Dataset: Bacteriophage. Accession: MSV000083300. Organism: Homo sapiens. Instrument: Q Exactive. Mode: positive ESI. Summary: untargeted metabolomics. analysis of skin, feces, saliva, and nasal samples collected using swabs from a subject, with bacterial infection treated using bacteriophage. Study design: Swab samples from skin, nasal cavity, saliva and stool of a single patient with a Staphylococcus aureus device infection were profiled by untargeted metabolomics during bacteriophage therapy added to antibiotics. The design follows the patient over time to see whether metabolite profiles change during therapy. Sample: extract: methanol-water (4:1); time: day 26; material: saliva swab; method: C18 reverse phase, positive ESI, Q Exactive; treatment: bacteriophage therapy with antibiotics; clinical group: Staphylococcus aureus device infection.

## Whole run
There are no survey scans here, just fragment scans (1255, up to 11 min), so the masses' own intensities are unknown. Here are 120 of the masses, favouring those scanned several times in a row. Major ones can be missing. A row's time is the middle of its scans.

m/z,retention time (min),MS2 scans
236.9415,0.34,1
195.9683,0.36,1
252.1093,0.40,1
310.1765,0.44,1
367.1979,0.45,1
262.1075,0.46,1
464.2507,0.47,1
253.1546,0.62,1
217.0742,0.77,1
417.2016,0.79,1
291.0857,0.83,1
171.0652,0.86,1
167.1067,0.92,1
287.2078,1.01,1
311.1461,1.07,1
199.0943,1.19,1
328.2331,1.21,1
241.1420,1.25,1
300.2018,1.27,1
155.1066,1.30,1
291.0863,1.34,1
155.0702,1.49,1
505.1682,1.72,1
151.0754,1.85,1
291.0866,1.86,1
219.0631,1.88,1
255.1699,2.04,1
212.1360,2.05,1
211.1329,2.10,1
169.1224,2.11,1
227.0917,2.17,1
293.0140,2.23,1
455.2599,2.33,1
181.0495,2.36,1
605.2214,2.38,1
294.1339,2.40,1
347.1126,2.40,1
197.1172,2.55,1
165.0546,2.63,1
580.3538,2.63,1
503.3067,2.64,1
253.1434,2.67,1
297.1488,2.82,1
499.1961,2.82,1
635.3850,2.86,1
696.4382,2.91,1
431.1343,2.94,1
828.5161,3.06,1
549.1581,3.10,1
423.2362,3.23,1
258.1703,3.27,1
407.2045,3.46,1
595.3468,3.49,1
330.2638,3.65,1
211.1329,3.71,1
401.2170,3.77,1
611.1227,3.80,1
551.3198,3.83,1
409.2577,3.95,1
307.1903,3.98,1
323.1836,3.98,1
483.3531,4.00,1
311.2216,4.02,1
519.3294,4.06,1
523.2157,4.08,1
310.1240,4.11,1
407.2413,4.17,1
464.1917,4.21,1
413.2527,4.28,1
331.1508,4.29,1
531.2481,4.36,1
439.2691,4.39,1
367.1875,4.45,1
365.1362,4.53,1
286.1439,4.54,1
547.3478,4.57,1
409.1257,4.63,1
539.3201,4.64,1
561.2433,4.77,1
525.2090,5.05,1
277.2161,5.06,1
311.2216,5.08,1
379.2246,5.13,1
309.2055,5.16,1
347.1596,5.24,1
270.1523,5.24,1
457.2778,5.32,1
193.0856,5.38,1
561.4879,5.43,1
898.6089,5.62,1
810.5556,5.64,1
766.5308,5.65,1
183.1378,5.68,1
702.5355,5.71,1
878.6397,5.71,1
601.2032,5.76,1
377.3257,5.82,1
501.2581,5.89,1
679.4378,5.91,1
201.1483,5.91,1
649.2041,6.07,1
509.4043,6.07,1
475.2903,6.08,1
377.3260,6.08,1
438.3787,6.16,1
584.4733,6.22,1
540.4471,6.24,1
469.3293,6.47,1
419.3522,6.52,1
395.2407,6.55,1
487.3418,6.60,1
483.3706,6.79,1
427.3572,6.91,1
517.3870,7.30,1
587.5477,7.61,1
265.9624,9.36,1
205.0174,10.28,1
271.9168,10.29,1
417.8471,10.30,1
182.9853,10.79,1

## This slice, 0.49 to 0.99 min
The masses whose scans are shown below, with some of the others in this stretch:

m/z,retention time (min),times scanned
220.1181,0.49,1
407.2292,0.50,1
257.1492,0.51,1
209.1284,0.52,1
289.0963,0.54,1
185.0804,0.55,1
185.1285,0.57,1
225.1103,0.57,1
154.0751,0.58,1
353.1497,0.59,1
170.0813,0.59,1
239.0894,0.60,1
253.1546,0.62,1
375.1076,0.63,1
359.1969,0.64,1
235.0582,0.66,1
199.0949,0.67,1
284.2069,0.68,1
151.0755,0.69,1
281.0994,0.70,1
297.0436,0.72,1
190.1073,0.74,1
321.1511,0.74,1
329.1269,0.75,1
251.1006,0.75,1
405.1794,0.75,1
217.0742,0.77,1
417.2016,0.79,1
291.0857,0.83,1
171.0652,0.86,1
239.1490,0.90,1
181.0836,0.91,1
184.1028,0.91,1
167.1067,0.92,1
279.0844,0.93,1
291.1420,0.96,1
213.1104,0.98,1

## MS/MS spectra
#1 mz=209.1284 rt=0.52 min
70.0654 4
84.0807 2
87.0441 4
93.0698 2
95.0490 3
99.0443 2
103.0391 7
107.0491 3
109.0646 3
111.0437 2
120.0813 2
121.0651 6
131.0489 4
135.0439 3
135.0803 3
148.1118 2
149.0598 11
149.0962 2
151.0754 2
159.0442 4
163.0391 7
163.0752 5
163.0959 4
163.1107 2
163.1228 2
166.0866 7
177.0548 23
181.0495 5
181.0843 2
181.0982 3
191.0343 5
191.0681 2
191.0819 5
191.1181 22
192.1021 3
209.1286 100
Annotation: Ion formula C11H17N2O2+; adduct and structure open. (p = 0.93).
Fragment ions:
  70.0654 C4H8N+
  84.0807 C5H10N+
  87.0441 C4H7O2+
  93.0698 C7H9+
  95.0490 C6H7O+
  99.0443 C5H7O2+
  107.0491 C7H7O+
  109.0646 C7H9O+
  111.0437 C6H7O2+ (C5H10N2 lost)
  120.0813 C8H10N+ (C3H7NO2 lost)
  121.0651 C8H9O+ (C3H8N2O lost)
  131.0489 C9H7O+
  135.0439 C8H7O2+ (C3H10N2 lost)
  135.0803 C9H11O+ (C2H6N2O lost)
  148.1118 C10H14N+ (CH3NO2 lost)
  149.0598 C9H9O2+ (C2H8N2 lost)
  149.0962 C10H13O+ (CH4N2O lost)
  151.0754 C9H11O2+ (C2H6N2 lost)
  163.0752 C10H11O2+ (CH6N2 lost)
  163.1228 C10H15N2+ (CH2O2 lost)
  166.0866 C9H12NO2+ (C2H5N lost)
  181.0982 C9H13N2O2+ (C2H4 lost)
  191.1181 C11H15N2O+ (H2O lost)
  192.1021 C11H14NO2+ (NH3 lost)
  209.1286 precursor

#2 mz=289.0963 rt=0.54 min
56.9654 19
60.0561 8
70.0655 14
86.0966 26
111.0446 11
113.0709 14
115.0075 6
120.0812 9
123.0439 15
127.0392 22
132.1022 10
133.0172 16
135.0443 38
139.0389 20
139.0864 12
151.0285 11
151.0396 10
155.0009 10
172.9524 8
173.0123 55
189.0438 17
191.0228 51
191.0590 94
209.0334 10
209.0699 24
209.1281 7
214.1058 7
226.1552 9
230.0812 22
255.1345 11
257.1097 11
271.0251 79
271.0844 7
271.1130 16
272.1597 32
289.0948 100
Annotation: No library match. Formula: undetermined. Low-mass fragments fit 139.0864 C7H11N2O+, 139.0389 C7H7O3+, 132.1022 C6H14NO2+, 127.0392 C6H7O3+, 123.0439 C7H7O2+, 120.0812 C8H10N+, 113.0709 C5H9N2O+, 111.0446 C6H7O2+, 86.0966 C5H12N+, 70.0655 C4H8N+.

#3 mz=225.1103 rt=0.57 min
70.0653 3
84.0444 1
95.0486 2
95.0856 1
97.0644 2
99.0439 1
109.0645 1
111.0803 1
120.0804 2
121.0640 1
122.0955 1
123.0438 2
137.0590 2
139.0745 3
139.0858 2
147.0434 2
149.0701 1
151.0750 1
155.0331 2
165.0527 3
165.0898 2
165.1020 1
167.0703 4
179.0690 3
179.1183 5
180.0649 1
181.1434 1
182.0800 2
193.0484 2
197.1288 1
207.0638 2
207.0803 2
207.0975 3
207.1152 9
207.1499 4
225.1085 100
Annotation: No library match. Formula: undetermined. Mass differences fit C2H6O to 179.0690, C2H4O2 to 165.0898. Low-mass fragments fit 165.1020 C9H13N2O+, 123.0438 C7H7O2+, 120.0804 C8H10N+, 111.0803 C7H11O+, 109.0645 C7H9O+, 99.0439 C5H7O2+, 95.0856 C7H11+, 70.0653 C4H8N+.

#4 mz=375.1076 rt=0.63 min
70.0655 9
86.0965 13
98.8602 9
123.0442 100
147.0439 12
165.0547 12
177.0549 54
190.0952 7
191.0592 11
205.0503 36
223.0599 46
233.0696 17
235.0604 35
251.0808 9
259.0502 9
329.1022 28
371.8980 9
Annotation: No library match. Formula: undetermined. Mass differences fit CH2O2 to 329.1022. Low-mass fragments fit 123.0442 C7H7O2+, 86.0965 C5H12N+, 70.0655 C4H8N+.

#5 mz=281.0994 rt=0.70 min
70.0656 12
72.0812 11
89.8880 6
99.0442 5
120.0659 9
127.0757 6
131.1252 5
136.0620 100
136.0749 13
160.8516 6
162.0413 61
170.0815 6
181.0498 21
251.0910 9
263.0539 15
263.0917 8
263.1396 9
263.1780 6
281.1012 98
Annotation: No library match. Ranked ion formulas (unconfirmed): C10H13N6O4+, score 0.86. Top candidate: [M+H]+ of C10H12N6O4. Assuming C10H13N6O4+: peaks explained: 162.0413 C6H4N5O+, 136.0620 C5H6N5+, 120.0659 C4H10NO3+, 99.0442 C5H7O2+, 72.0812 C4H10N+, 70.0656 C4H8N+.

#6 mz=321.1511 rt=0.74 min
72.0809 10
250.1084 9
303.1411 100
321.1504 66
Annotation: Tentative composition C12H26NaO8+. This scan alone may not settle the call. (p = 0.90).
Fragment ions:
  303.1411 C12H24NaO7+ (H2O lost)
  321.1504 precursor

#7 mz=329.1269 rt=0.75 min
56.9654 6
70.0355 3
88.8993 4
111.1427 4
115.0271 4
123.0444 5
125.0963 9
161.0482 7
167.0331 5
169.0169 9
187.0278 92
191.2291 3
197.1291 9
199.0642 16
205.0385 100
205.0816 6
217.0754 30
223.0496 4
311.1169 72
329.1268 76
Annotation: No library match. Formula: undetermined. Mass differences fit H2O to 311.1169. Low-mass fragments fit 125.0963 C8H13O+, 123.0444 C7H7O2+.

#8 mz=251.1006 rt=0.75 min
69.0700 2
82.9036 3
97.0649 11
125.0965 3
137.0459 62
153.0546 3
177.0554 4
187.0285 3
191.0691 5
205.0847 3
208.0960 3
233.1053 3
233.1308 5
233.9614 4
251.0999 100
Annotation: Tentative composition C10H16N2NaO4+. Another ion of the same compound would help confirm this.

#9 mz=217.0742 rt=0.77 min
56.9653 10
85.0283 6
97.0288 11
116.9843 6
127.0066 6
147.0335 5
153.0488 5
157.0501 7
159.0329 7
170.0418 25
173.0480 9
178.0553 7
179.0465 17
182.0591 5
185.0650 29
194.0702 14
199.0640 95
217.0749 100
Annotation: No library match. Formula: undetermined. Mass differences fit H2O to 199.0640. Low-mass fragments fit 97.0288 C5H5O2+, 85.0283 C4H5O2+.

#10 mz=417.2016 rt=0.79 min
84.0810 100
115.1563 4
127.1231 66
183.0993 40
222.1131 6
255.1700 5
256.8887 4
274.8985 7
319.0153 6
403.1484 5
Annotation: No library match. Formula: undetermined. Low-mass fragments fit 127.1231 C7H15N2+, 84.0810 C5H10N+.

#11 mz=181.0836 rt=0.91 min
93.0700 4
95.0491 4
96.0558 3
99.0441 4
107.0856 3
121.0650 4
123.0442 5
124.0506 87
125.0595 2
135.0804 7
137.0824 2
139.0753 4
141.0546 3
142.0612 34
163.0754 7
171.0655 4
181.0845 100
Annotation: Ion formula C8H14NaO3+; adduct and structure open. Another ion of the same compound would help confirm this.

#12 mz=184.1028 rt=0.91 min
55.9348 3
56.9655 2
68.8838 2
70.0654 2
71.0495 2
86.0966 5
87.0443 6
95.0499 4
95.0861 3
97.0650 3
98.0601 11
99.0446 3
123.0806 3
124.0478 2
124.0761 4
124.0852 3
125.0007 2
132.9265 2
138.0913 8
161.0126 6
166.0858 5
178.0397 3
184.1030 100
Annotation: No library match. Formula: undetermined.

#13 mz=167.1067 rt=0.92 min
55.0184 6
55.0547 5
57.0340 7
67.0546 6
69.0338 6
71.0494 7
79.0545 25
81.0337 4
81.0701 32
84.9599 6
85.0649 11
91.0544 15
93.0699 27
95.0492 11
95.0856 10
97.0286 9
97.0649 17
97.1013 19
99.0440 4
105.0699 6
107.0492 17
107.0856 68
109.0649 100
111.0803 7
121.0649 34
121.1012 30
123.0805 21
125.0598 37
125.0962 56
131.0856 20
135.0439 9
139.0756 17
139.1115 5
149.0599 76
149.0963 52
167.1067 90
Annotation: Ion C10H15O2+, likely [M+H]+ of C10H14O2; structure open. (p = 0.84).
Fragment ions:
  55.0184 C3H3O+
  55.0547 C4H7+
  57.0340 C3H5O+
  67.0546 C5H7+
  69.0338 C4H5O+ (C6H10O lost)
  71.0494 C4H7O+ (C6H8O lost)
  79.0545 C6H7+ (C4H8O2 lost)
  81.0701 C6H9+ (C4H6O2 lost)
  85.0649 C5H9O+ (C5H6O lost)
  91.0544 C7H7+ (C3H8O2 lost)
  93.0699 C7H9+ (C3H6O2 lost)
  95.0492 C6H7O+ (C4H8O lost)
  95.0856 C7H11+ (C3H4O2 lost)
  97.0286 C5H5O2+ (C5H10 lost)
  97.0649 C6H9O+ (C4H6O lost)
  97.1013 C7H13+ (C3H2O2 lost)
  99.0440 C5H7O2+ (C5H8 lost)
  105.0699 C8H9+ (C2H6O2 lost)
  107.0492 C7H7O+ (C3H8O lost)
  107.0856 C8H11+ (C2H4O2 lost)
  109.0649 C7H9O+ (C3H6O lost)
  111.0803 C7H11O+ (C3H4O lost)
  121.0649 C8H9O+ (C2H6O lost)
  121.1012 C9H13+ (CH2O2 lost)
  123.0805 C8H11O+ (C2H4O lost)
  125.0598 C7H9O2+ (C3H6 lost)
  125.0962 C8H13O+ (C2H2O lost)
  131.0856 C10H11+ (2 H2O lost)
  139.0756 C8H11O2+ (C2H4 lost)
  139.1115 C9H15O+ (CO lost)
  149.0963 C10H13O+ (H2O lost)
  167.1067 precursor

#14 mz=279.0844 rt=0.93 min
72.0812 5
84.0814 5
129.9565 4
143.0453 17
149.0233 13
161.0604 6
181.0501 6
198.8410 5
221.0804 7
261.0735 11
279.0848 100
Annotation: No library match. Formula: undetermined. Mass differences fit H2O to 261.0735. Low-mass fragments fit 143.0453 C5H7N2O3+, 84.0814 C5H10N+, 72.0812 C4H10N+.

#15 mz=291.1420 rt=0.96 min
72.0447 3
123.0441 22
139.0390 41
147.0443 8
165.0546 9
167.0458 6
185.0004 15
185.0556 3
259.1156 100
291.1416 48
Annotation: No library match. Formula: undetermined. Mass differences fit CH4O to 259.1156. Low-mass fragments fit 123.0441 C7H7O2+.

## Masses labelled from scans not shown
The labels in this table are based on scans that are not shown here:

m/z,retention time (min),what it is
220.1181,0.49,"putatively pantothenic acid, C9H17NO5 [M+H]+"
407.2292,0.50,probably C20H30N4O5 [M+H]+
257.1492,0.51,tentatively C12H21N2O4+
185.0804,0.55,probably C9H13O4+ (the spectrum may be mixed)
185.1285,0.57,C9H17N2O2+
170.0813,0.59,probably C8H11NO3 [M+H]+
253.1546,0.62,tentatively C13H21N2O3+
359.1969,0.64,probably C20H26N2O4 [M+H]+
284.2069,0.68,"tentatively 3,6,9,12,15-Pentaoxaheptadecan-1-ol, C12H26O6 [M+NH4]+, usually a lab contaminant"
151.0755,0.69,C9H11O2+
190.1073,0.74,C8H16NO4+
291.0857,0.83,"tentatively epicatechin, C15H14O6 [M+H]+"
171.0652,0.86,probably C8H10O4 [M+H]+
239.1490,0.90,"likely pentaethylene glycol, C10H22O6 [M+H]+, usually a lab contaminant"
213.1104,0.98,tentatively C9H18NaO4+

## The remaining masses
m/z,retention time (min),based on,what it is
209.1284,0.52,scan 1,C11H17N2O2+
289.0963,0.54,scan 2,no label
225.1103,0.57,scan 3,no label
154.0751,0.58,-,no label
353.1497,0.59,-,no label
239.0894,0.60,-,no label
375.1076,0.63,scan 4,no label
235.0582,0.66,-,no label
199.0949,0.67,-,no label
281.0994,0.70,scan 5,no label
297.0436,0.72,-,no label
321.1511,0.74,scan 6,tentatively C12H26NaO8+
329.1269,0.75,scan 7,no label
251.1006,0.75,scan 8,tentatively C10H16N2NaO4+
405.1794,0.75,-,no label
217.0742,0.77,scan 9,no label
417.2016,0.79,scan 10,no label
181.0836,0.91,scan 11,probably C8H14NaO3+
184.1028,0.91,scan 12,no label
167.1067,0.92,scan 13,probably C10H14O2 [M+H]+
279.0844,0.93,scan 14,no label
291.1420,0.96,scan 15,no label